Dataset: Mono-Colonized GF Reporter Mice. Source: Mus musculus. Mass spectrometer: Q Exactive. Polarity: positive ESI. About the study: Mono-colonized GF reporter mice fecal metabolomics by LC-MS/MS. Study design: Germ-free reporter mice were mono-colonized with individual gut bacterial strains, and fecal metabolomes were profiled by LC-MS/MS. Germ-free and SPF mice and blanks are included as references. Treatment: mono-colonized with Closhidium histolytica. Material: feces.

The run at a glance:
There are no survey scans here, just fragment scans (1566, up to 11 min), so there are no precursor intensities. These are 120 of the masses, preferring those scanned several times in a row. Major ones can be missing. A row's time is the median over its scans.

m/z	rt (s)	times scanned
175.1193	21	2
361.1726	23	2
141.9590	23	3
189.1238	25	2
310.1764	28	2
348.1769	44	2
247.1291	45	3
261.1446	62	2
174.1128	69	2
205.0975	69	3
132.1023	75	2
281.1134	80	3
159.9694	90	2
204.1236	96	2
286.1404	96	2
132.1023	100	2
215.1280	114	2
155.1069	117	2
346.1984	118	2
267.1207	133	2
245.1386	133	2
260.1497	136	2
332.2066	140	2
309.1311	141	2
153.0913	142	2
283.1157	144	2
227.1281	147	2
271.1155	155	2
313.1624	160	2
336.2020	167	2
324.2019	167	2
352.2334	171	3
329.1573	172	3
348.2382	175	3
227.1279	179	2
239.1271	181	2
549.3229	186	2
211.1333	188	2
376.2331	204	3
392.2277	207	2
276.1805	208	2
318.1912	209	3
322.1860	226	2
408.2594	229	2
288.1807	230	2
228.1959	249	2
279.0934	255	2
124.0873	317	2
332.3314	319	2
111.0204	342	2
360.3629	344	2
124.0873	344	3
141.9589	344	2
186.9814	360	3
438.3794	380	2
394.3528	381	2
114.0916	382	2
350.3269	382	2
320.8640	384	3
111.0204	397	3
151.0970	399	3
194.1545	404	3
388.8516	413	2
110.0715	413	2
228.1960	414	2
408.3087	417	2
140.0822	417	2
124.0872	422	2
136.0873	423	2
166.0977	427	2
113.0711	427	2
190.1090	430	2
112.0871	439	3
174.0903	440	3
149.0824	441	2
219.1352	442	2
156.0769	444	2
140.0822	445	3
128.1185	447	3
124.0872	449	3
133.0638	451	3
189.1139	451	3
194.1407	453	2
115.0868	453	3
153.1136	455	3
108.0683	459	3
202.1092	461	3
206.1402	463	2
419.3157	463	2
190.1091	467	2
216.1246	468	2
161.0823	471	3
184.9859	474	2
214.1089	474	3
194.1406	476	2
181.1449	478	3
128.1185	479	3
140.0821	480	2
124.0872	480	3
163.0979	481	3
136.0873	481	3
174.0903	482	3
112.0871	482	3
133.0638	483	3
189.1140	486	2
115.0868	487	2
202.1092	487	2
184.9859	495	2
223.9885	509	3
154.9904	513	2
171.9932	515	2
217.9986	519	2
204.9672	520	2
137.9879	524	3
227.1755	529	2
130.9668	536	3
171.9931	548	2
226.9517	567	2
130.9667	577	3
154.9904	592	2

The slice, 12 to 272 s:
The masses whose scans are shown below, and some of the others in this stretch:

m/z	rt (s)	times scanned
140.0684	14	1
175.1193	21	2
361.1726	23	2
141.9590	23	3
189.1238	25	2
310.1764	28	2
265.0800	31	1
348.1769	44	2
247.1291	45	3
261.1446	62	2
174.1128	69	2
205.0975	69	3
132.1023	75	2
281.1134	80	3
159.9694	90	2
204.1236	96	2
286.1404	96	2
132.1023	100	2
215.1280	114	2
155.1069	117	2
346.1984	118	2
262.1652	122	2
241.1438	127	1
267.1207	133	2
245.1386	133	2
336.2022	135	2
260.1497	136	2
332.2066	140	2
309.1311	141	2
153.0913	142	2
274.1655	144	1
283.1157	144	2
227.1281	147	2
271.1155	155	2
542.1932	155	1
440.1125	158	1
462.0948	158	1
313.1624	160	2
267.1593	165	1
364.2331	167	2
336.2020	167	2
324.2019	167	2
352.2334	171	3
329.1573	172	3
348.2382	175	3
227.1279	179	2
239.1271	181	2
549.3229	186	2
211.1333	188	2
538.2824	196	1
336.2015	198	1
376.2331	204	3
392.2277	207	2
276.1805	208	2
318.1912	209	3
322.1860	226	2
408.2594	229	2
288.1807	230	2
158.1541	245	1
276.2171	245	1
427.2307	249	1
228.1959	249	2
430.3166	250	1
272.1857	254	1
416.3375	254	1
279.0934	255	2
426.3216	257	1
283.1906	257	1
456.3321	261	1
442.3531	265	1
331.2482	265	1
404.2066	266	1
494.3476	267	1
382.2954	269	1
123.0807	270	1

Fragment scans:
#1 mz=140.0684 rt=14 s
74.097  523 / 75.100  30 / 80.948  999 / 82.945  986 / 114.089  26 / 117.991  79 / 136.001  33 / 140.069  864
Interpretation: The ion is C5H11NNaO2+. This ion alone may not settle the call. Much of the strong signal is not assigned to this ion.

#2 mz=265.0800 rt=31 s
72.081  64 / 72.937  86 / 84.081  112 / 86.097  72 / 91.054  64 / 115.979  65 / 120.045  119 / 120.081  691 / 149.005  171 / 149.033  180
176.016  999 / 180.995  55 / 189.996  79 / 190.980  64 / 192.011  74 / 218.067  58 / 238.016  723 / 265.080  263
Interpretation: The ion is C10H14N2NaO5+. Much of the strong signal is not assigned to this ion.

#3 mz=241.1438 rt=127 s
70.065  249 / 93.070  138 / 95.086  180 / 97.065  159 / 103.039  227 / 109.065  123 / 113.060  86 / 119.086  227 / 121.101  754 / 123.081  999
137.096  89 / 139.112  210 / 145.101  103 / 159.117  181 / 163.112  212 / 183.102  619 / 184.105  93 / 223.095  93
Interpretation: Losses from the precursor: C6H10O4 to 95.086. Small ions: 139.112 C9H15O+, 137.096 C9H13O+, 123.081 C8H11O+, 121.101 C9H13+, 119.086 C9H11+, 113.060 C6H9O2+, 103.039 C4H7O3+, 97.065 C6H9O+, 95.086 C7H11+, 93.070 C7H9+, 70.065 C4H8N+. No formula scored well. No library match.

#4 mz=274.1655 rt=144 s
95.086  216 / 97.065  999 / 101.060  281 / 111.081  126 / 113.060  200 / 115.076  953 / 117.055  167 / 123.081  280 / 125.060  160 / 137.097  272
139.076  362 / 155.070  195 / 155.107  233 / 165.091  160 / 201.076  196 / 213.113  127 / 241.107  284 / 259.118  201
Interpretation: Ion C13H24NO5+, likely [M+NH4]+ of C13H20O5; structure open.
Peak assignments:
  95.086 = C7H11+
  97.065 = C6H9O+
  101.060 = C5H9O2+
  111.081 = C7H11O+
  113.060 = C6H9O2+
  115.076 = C6H11O2+
  117.055 = C5H9O3+
  123.081 = C8H11O+
  125.060 = C7H9O2+
  137.097 = C9H13O+
  139.076 = C8H11O2+
  155.070 = C8H11O3+
  155.107 = C9H15O2+
  165.091 = C10H13O2+
  201.076 = C9H13O5+ (C4H11N lost)
  213.113 = C11H17O4+ (C2H7NO lost)

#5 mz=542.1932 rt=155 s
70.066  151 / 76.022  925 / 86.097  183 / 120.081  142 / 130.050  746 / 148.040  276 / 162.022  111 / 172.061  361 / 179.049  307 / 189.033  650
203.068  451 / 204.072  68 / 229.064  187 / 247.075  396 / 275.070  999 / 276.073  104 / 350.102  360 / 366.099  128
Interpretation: Small ions: 130.050 C5H8NO3+, 120.081 C8H10N+, 86.097 C5H12N+, 70.066 C4H8N+. No formula scored well. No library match.

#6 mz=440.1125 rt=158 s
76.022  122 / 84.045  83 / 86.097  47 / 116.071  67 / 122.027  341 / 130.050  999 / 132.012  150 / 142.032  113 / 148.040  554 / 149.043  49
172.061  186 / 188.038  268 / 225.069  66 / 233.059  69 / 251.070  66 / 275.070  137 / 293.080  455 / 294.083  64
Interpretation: Ion C18H22N3O8S+, likely [M+H]+ of C18H21N3O8S; structure open. Class: Carboxylic acids and derivatives.
Structure candidates for C18H21N3O8S [M+H]+, most likely first:
  CC(=O)NC(CCC(=O)NC(CSC(=O)c1ccccc1NC=O)C(=O)O)C(=O)O (in silico), p=0.12
  none of these, p=0.88
Peak assignments:
  76.022 = C2H6NS+
  84.045 = C4H6NO+
  86.097 = C5H12N+
  116.071 = C5H10NO2+
  122.027 = C3H8NO2S+
  130.050 = C5H8NO3+
  132.012 = C4H6NO2S+
  142.032 = C6H8NOS+
  148.040 = C8H6NO2+
  172.061 = C7H10NO4+
  188.038 = C7H10NO3S+
  275.070 = C10H15N2O5S+
  293.080 = C10H17N2O6S+

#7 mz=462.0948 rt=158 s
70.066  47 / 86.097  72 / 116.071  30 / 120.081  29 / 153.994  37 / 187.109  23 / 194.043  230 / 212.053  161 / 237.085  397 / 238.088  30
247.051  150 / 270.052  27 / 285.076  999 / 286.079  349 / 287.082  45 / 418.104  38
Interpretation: Appears at about the same time as scan 6, and the two masses fit one molecule, C18H21N3O8S, as [M+H]+ there and [M+Na]+ here. That would make the ion C18H21N3NaO8S+.
Peak assignments:
  70.066 = C4H8N+
  86.097 = C5H12N+
  194.043 = C7H9NNaO4+
  237.085 = C9H14N2NaO4+

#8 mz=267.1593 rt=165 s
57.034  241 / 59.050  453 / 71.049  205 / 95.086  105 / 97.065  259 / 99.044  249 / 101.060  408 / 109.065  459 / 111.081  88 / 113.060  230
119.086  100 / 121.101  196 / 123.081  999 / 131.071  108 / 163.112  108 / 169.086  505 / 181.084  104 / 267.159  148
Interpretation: Ion C15H23O4+, likely [M+H]+ of C15H22O4; structure open.
Peak assignments:
  57.034 = C3H5O+
  59.050 = C3H7O+
  71.049 = C4H7O+
  95.086 = C7H11+
  97.065 = C6H9O+
  99.044 = C5H7O2+
  101.060 = C5H9O2+
  109.065 = C7H9O+
  111.081 = C7H11O+
  113.060 = C6H9O2+
  119.086 = C9H11+
  121.101 = C9H13+
  123.081 = C8H11O+
  131.071 = C6H11O3+
  163.112 = C11H15O+
  169.086 = C9H13O3+ (C6H10O lost)
  267.159 = C15H23O4+ (precursor)

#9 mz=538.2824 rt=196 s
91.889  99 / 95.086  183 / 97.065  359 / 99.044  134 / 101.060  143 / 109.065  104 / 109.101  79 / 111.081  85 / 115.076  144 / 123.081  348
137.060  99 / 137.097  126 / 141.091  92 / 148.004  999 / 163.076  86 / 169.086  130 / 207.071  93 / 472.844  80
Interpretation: Ion C26H45NNaO7S+, likely [M+Na]+ of C26H45NO7S; structure open. Class: Steroids and steroid derivatives.
Peak assignments:
  95.086 = C7H11+
  97.065 = C6H9O+
  99.044 = C5H7O2+
  101.060 = C5H9O2+
  109.065 = C7H9O+
  109.101 = C8H13+
  111.081 = C7H11O+
  115.076 = C6H11O2+
  123.081 = C8H11O+
  137.060 = C8H9O2+
  137.097 = C9H13O+
  141.091 = C8H13O2+
  148.004 = C2H7NNaO3S+
  163.076 = C10H11O2+
  169.086 = C9H13O3+

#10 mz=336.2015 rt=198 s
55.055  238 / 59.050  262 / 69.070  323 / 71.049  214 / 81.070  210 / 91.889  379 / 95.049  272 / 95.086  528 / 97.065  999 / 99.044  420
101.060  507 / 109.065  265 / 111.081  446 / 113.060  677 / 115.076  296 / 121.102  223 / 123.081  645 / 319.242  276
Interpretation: Ion formula probably C15H30NO7+.
Peak assignments:
  55.055 = C4H7+
  59.050 = C3H7O+
  69.070 = C5H9+
  71.049 = C4H7O+
  81.070 = C6H9+
  95.049 = C6H7O+
  95.086 = C7H11+
  97.065 = C6H9O+
  99.044 = C5H7O2+
  101.060 = C5H9O2+
  109.065 = C7H9O+
  111.081 = C7H11O+
  113.060 = C6H9O2+
  115.076 = C6H11O2+
  121.102 = C9H13+
  123.081 = C8H11O+

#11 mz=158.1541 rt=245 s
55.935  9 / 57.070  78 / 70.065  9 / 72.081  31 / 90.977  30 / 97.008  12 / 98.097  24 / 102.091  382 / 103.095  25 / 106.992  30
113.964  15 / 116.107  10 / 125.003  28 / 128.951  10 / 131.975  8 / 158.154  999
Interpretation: The ion is C9H20NO+.
Peak assignments:
  57.070 = C4H9+
  72.081 = C4H10N+ (C5H10O lost)
  98.097 = C6H12N+ (C3H8O lost)
  102.091 = C5H12NO+ (C4H8 lost)
  158.154 = C9H20NO+ (precursor)

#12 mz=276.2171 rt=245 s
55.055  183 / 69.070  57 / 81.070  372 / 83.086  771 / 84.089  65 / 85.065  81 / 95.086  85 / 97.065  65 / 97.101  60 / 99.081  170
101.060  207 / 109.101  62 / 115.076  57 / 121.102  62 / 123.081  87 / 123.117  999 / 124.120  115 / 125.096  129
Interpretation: Ion C14H30NO4+, likely [M+NH4]+ of C14H26O4; structure open.
Peak assignments:
  55.055 = C4H7+
  69.070 = C5H9+
  81.070 = C6H9+
  83.086 = C6H11+
  85.065 = C5H9O+
  95.086 = C7H11+
  97.065 = C6H9O+
  97.101 = C7H13+
  99.081 = C6H11O+
  101.060 = C5H9O2+
  109.101 = C8H13+
  115.076 = C6H11O2+
  121.102 = C9H13+
  123.081 = C8H11O+
  123.117 = C9H15+
  125.096 = C8H13O+

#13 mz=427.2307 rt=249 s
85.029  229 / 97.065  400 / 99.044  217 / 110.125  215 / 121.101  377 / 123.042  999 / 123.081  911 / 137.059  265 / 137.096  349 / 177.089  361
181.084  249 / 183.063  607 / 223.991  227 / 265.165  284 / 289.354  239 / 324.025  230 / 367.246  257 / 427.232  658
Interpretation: Ion C20H36NaO8+, likely [M+Na]+ of C20H36O8; structure open. This scan alone may not settle the call.
Peak assignments:
  85.029 = C4H5O2+
  97.065 = C6H9O+
  99.044 = C5H7O2+
  121.101 = C9H13+
  123.042 = C5H8NaO2+
  123.081 = C8H11O+
  137.096 = C9H13O+
  177.089 = C9H14NaO2+
  181.084 = C8H14NaO3+
  183.063 = C7H12NaO4+
  265.165 = C12H25O6+
  427.232 = C20H36NaO8+ (precursor)

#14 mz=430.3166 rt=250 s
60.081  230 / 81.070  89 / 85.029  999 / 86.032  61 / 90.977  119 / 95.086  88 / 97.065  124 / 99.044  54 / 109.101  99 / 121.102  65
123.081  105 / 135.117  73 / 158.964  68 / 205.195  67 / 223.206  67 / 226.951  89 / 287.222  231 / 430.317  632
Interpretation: [M+H]+ of CAR 16:1;O2, C23H43NO6 (rule-based lipid annotation).
Peak assignments:
  60.081 = C3H10N+
  81.070 = C6H9+
  85.029 = C4H5O2+
  95.086 = C7H11+
  97.065 = C6H9O+
  99.044 = C5H7O2+
  109.101 = C8H13+
  121.102 = C9H13+
  123.081 = C8H11O+
  135.117 = C10H15+
  205.195 = C15H25+
  223.206 = C15H27O+
  287.222 = C16H31O4+
  430.317 = C23H44NO6+ (precursor)

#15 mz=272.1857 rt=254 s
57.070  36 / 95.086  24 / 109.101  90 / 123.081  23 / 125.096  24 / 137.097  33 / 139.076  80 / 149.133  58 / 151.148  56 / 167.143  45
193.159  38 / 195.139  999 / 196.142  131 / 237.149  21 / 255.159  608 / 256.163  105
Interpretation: The ion is C14H26NO4+.
Peak assignments:
  109.101 = C8H13+
  139.076 = C8H11O2+
  149.133 = C11H17+
  151.148 = C11H19+
  167.143 = C11H19O+
  195.139 = C12H19O2+ (C2H7NO2 lost)
  255.159 = C14H23O4+ (NH3 lost)

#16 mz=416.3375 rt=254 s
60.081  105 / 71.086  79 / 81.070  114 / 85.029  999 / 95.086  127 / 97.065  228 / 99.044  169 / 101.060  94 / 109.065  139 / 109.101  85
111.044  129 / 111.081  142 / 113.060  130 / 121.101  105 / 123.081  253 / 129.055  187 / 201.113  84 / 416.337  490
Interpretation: CAR 16:0;O, C23H45NO5, [M+H]+; acylcarnitine by its class-specific fragments.
Peak assignments:
  60.081 = C3H10N+
  71.086 = C5H11+
  81.070 = C6H9+
  85.029 = C4H5O2+
  95.086 = C7H11+
  97.065 = C6H9O+
  99.044 = C5H7O2+
  101.060 = C5H9O2+
  109.065 = C7H9O+
  109.101 = C8H13+
  111.044 = C6H7O2+
  111.081 = C7H11O+
  113.060 = C6H9O2+
  121.101 = C9H13+
  123.081 = C8H11O+
  129.055 = C6H9O3+
  201.113 = C10H17O4+
  416.337 = C23H46NO5+ (precursor)

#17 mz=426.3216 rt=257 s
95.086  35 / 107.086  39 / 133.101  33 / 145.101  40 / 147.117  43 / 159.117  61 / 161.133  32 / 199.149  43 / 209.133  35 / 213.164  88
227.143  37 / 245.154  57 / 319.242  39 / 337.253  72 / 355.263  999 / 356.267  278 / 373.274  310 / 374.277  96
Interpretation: C24H40O5, seen as [M+NH4]+. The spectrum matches cholic acid, CC(CCC(=O)O)C1CCC2C3C(O)CC4CC(O)CCC4(C)C3CC(O)C12C (MSI level 2). Compound class: Lipids and lipid-like molecules > Steroids and steroid derivatives.
Peak assignments:
  95.086 = C7H11+
  107.086 = C8H11+
  133.101 = C10H13+
  145.101 = C11H13+
  147.117 = C11H15+
  159.117 = C12H15+
  161.133 = C12H17+
  199.149 = C15H19+
  209.133 = C16H17+
  213.164 = C16H21+
  227.143 = C16H19O+
  337.253 = C24H33O+
  355.263 = C24H35O2+
  373.274 = C24H37O3+ (2 H2O + NH3 lost)

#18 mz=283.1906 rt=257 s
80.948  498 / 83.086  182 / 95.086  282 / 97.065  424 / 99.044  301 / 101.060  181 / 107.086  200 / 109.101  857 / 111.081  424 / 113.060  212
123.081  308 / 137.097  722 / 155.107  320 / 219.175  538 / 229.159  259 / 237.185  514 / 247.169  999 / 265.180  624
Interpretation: The ion is C16H27O4+.
Peak assignments:
  83.086 = C6H11+
  95.086 = C7H11+
  97.065 = C6H9O+
  99.044 = C5H7O2+
  101.060 = C5H9O2+
  107.086 = C8H11+
  109.101 = C8H13+
  111.081 = C7H11O+
  113.060 = C6H9O2+
  123.081 = C8H11O+
  137.097 = C9H13O+
  155.107 = C9H15O2+
  219.175 = C15H23O+ (CH2O2 + H2O lost)
  229.159 = C16H21O+ (3 H2O lost)
  237.185 = C15H25O2+ (CH2O2 lost)
  247.169 = C16H23O2+ (2 H2O lost)
  265.180 = C16H25O3+ (H2O lost)

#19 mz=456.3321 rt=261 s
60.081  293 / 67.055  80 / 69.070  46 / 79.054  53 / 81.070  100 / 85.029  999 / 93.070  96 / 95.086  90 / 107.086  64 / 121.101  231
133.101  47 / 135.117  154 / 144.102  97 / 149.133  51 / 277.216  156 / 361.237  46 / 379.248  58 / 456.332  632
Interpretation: Fragments are those of a acylcarnitine. Mass fits CAR 18:2;O2, C25H45NO6, as [M+H]+. The places of the oxygens and of any double bond are not determined.
Peak assignments:
  60.081 = C3H10N+
  67.055 = C5H7+
  69.070 = C5H9+
  79.054 = C6H7+
  81.070 = C6H9+
  85.029 = C4H5O2+
  93.070 = C7H9+
  95.086 = C7H11+
  107.086 = C8H11+
  121.101 = C9H13+
  133.101 = C10H13+
  135.117 = C10H15+
  144.102 = C7H14NO2+
  149.133 = C11H17+
  277.216 = C18H29O2+
  361.237 = C22H33O4+
  379.248 = C22H35O5+
  456.332 = C25H46NO6+ (precursor)

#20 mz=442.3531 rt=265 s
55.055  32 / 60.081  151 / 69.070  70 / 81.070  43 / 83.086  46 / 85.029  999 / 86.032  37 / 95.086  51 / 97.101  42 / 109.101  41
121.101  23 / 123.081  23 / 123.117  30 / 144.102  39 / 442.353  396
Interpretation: Level 3: CAR 18:1;O | C25H47NO5 | [M+H]+.
Peak assignments:
  60.081 = C3H10N+
  69.070 = C5H9+
  81.070 = C6H9+
  83.086 = C6H11+
  85.029 = C4H5O2+
  95.086 = C7H11+
  97.101 = C7H13+
  109.101 = C8H13+
  442.353 = C25H48NO5+ (precursor)

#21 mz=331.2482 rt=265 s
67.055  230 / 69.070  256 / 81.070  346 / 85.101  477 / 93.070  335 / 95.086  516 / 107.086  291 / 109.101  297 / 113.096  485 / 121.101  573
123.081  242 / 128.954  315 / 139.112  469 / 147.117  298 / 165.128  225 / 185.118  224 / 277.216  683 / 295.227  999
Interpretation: Ion C18H35O5+, likely [M+H]+ of C18H34O5; structure open.
Peak assignments:
  67.055 = C5H7+
  69.070 = C5H9+
  81.070 = C6H9+
  85.101 = C6H13+
  93.070 = C7H9+
  95.086 = C7H11+
  107.086 = C8H11+
  109.101 = C8H13+
  113.096 = C7H13O+
  121.101 = C9H13+
  123.081 = C8H11O+
  139.112 = C9H15O+
  147.117 = C11H15+
  165.128 = C11H17O+
  185.118 = C10H17O3+
  277.216 = C18H29O2+ (3 H2O lost)
  295.227 = C18H31O3+ (2 H2O lost)

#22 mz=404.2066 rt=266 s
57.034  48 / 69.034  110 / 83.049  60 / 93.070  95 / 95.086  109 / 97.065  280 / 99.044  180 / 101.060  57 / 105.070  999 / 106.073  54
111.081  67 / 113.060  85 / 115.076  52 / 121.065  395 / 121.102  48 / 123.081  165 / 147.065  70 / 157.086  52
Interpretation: Ion C22H30NO6+, likely [M+NH4]+ of C22H26O6; structure open.
Structure candidates for C22H26O6 [M+NH4]+, most likely first:
  Cc1ccc(C2OC3COC(c4ccc(C)cc4)OC3C(C(O)CO)O2)cc1, p=0.23
  Cc1ccc(C2OCC(C(O)C(O)C3COC(c4ccc(C)cc4)O3)O2)cc1, p=0.05
  Cc1ccccc1C1(C)OC2COC(c3ccccc3)OC2C(C(O)CO)O1, p=0.03
  Cc1cccc(C2OC3COC(c4cccc(C)c4)OC3C(C(O)CO)O2)c1, p=0.03
  none of these, p=0.66
Peak assignments:
  57.034 = C3H5O+
  69.034 = C4H5O+
  83.049 = C5H7O+
  93.070 = C7H9+
  95.086 = C7H11+
  97.065 = C6H9O+
  99.044 = C5H7O2+
  101.060 = C5H9O2+
  105.070 = C8H9+
  111.081 = C7H11O+
  113.060 = C6H9O2+
  115.076 = C6H11O2+
  121.065 = C8H9O+
  121.102 = C9H13+
  123.081 = C8H11O+
  147.065 = C6H11O4+
  157.086 = C8H13O3+

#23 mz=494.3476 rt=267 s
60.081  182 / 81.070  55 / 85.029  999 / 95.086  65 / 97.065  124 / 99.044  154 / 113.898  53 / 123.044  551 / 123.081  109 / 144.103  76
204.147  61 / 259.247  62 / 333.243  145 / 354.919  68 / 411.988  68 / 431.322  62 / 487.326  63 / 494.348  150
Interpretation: [M+H]+ of CAR 21:4;O2, C28H47NO6 (rule-based lipid annotation).
Peak assignments:
  60.081 = C3H10N+
  81.070 = C6H9+
  85.029 = C4H5O2+
  95.086 = C7H11+
  97.065 = C6H9O+
  99.044 = C5H7O2+
  123.044 = C7H7O2+
  123.081 = C8H11O+
  144.103 = C7H14NO2+
  333.243 = C21H33O3+
  494.348 = C28H48NO6+ (precursor)

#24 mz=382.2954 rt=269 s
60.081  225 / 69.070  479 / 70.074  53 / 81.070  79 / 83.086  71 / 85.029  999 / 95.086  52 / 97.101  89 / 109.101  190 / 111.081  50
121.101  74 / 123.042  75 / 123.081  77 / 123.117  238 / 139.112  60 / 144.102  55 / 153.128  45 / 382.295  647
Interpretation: The ion is C22H40NO4+.
Peak assignments:
  60.081 = C3H10N+
  69.070 = C5H9+
  81.070 = C6H9+
  83.086 = C6H11+
  85.029 = C4H5O2+
  95.086 = C7H11+
  97.101 = C7H13+
  109.101 = C8H13+
  111.081 = C7H11O+
  121.101 = C9H13+
  123.081 = C8H11O+
  123.117 = C9H15+
  139.112 = C9H15O+
  144.102 = C7H14NO2+
  153.128 = C10H17O+
  382.295 = C22H40NO4+ (precursor)

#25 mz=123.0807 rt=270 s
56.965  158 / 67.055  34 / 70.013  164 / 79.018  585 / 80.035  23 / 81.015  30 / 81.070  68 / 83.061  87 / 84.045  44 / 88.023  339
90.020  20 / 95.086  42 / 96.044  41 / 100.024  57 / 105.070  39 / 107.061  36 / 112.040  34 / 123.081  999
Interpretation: Ion C8H11O+, likely [M+H]+ of C8H10O; structure open.

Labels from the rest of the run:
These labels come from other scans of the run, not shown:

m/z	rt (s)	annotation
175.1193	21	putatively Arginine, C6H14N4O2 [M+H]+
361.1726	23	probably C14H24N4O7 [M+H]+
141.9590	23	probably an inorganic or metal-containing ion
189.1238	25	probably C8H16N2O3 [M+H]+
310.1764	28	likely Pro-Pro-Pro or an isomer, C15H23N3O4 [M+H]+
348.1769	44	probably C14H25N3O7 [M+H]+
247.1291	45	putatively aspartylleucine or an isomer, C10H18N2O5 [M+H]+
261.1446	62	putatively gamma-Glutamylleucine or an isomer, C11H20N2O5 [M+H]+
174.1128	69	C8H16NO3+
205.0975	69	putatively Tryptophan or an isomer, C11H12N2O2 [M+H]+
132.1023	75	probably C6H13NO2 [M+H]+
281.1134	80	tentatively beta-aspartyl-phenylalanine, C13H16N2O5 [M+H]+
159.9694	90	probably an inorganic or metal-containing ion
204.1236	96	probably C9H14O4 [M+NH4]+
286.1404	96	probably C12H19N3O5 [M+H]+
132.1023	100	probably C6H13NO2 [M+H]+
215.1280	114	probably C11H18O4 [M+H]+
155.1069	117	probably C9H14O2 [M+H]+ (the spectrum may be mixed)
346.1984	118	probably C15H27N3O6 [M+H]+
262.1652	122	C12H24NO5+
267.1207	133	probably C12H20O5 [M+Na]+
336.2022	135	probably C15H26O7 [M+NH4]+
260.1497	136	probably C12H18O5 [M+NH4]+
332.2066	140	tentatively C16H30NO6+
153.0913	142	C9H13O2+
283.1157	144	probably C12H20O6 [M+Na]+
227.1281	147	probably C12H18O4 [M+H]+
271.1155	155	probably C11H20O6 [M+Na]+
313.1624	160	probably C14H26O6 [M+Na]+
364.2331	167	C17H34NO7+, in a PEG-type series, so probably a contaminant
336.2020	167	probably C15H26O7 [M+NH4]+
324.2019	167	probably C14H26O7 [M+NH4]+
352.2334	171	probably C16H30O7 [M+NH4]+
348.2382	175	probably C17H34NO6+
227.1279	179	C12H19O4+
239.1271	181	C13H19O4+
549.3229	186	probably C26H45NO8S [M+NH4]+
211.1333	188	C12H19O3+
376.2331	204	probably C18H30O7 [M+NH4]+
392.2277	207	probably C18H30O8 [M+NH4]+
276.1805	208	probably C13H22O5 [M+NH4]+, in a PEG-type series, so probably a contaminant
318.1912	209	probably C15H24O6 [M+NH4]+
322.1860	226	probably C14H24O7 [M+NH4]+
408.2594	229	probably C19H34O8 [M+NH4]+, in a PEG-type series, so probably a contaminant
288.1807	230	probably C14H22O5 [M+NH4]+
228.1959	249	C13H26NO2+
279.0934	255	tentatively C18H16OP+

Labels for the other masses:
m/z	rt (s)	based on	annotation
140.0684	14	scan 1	probably C5H11NNaO2+ (the spectrum may be mixed)
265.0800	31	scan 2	probably C10H14N2NaO5+ (the spectrum may be mixed)
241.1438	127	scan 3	unassigned
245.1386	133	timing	probably [M+H]+ of the molecule that gives 267.1207 (C12H20O5)
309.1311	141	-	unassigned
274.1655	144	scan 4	probably C13H20O5 [M+NH4]+
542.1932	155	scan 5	unassigned
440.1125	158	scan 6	probably C18H21N3O8S [M+H]+
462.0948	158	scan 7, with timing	probably [M+Na]+ of the molecule that gives 440.1125 (C18H21N3O8S)
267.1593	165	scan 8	probably C15H22O4 [M+H]+
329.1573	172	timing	probably [M+Na]+ of the molecule that gives 324.2019 (C14H26O7)
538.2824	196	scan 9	probably C26H45NO7S [M+Na]+
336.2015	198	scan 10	tentatively C15H30NO7+
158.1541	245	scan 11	C9H20NO+
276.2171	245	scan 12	probably C14H26O4 [M+NH4]+
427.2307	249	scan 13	probably C20H36O8 [M+Na]+
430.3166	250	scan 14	CAR 16:1;O2, C23H43NO6 [M+H]+
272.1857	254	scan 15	C14H26NO4+
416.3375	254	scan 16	CAR 16:0;O, C23H45NO5 [M+H]+
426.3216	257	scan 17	putatively cholic acid, C24H40O5 [M+NH4]+
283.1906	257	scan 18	C16H27O4+
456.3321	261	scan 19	CAR 18:2;O2, C25H45NO6 [M+H]+
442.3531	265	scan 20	CAR 18:1;O, C25H47NO5 [M+H]+
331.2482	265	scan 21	probably C18H34O5 [M+H]+
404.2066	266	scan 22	probably C22H26O6 [M+NH4]+
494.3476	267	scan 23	CAR 21:4;O2, C28H47NO6 [M+H]+
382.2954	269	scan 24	C22H40NO4+
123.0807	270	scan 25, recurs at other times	probably C8H10O [M+H]+ (perhaps background, or a peak's tail)

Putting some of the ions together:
- At 133 s, 2 masses probably come from one molecule, C12H20O5: 267.1207 [M+Na]+ and 245.1386 [M+H]+.
- At 158 s, 2 masses probably come from one molecule, C18H21N3O8S: 440.1125 [M+H]+ and 462.0948 [M+Na]+.
- At 167 s, 2 masses probably come from one molecule, C14H26O7: 324.2019 [M+NH4]+ and 329.1573 [M+Na]+.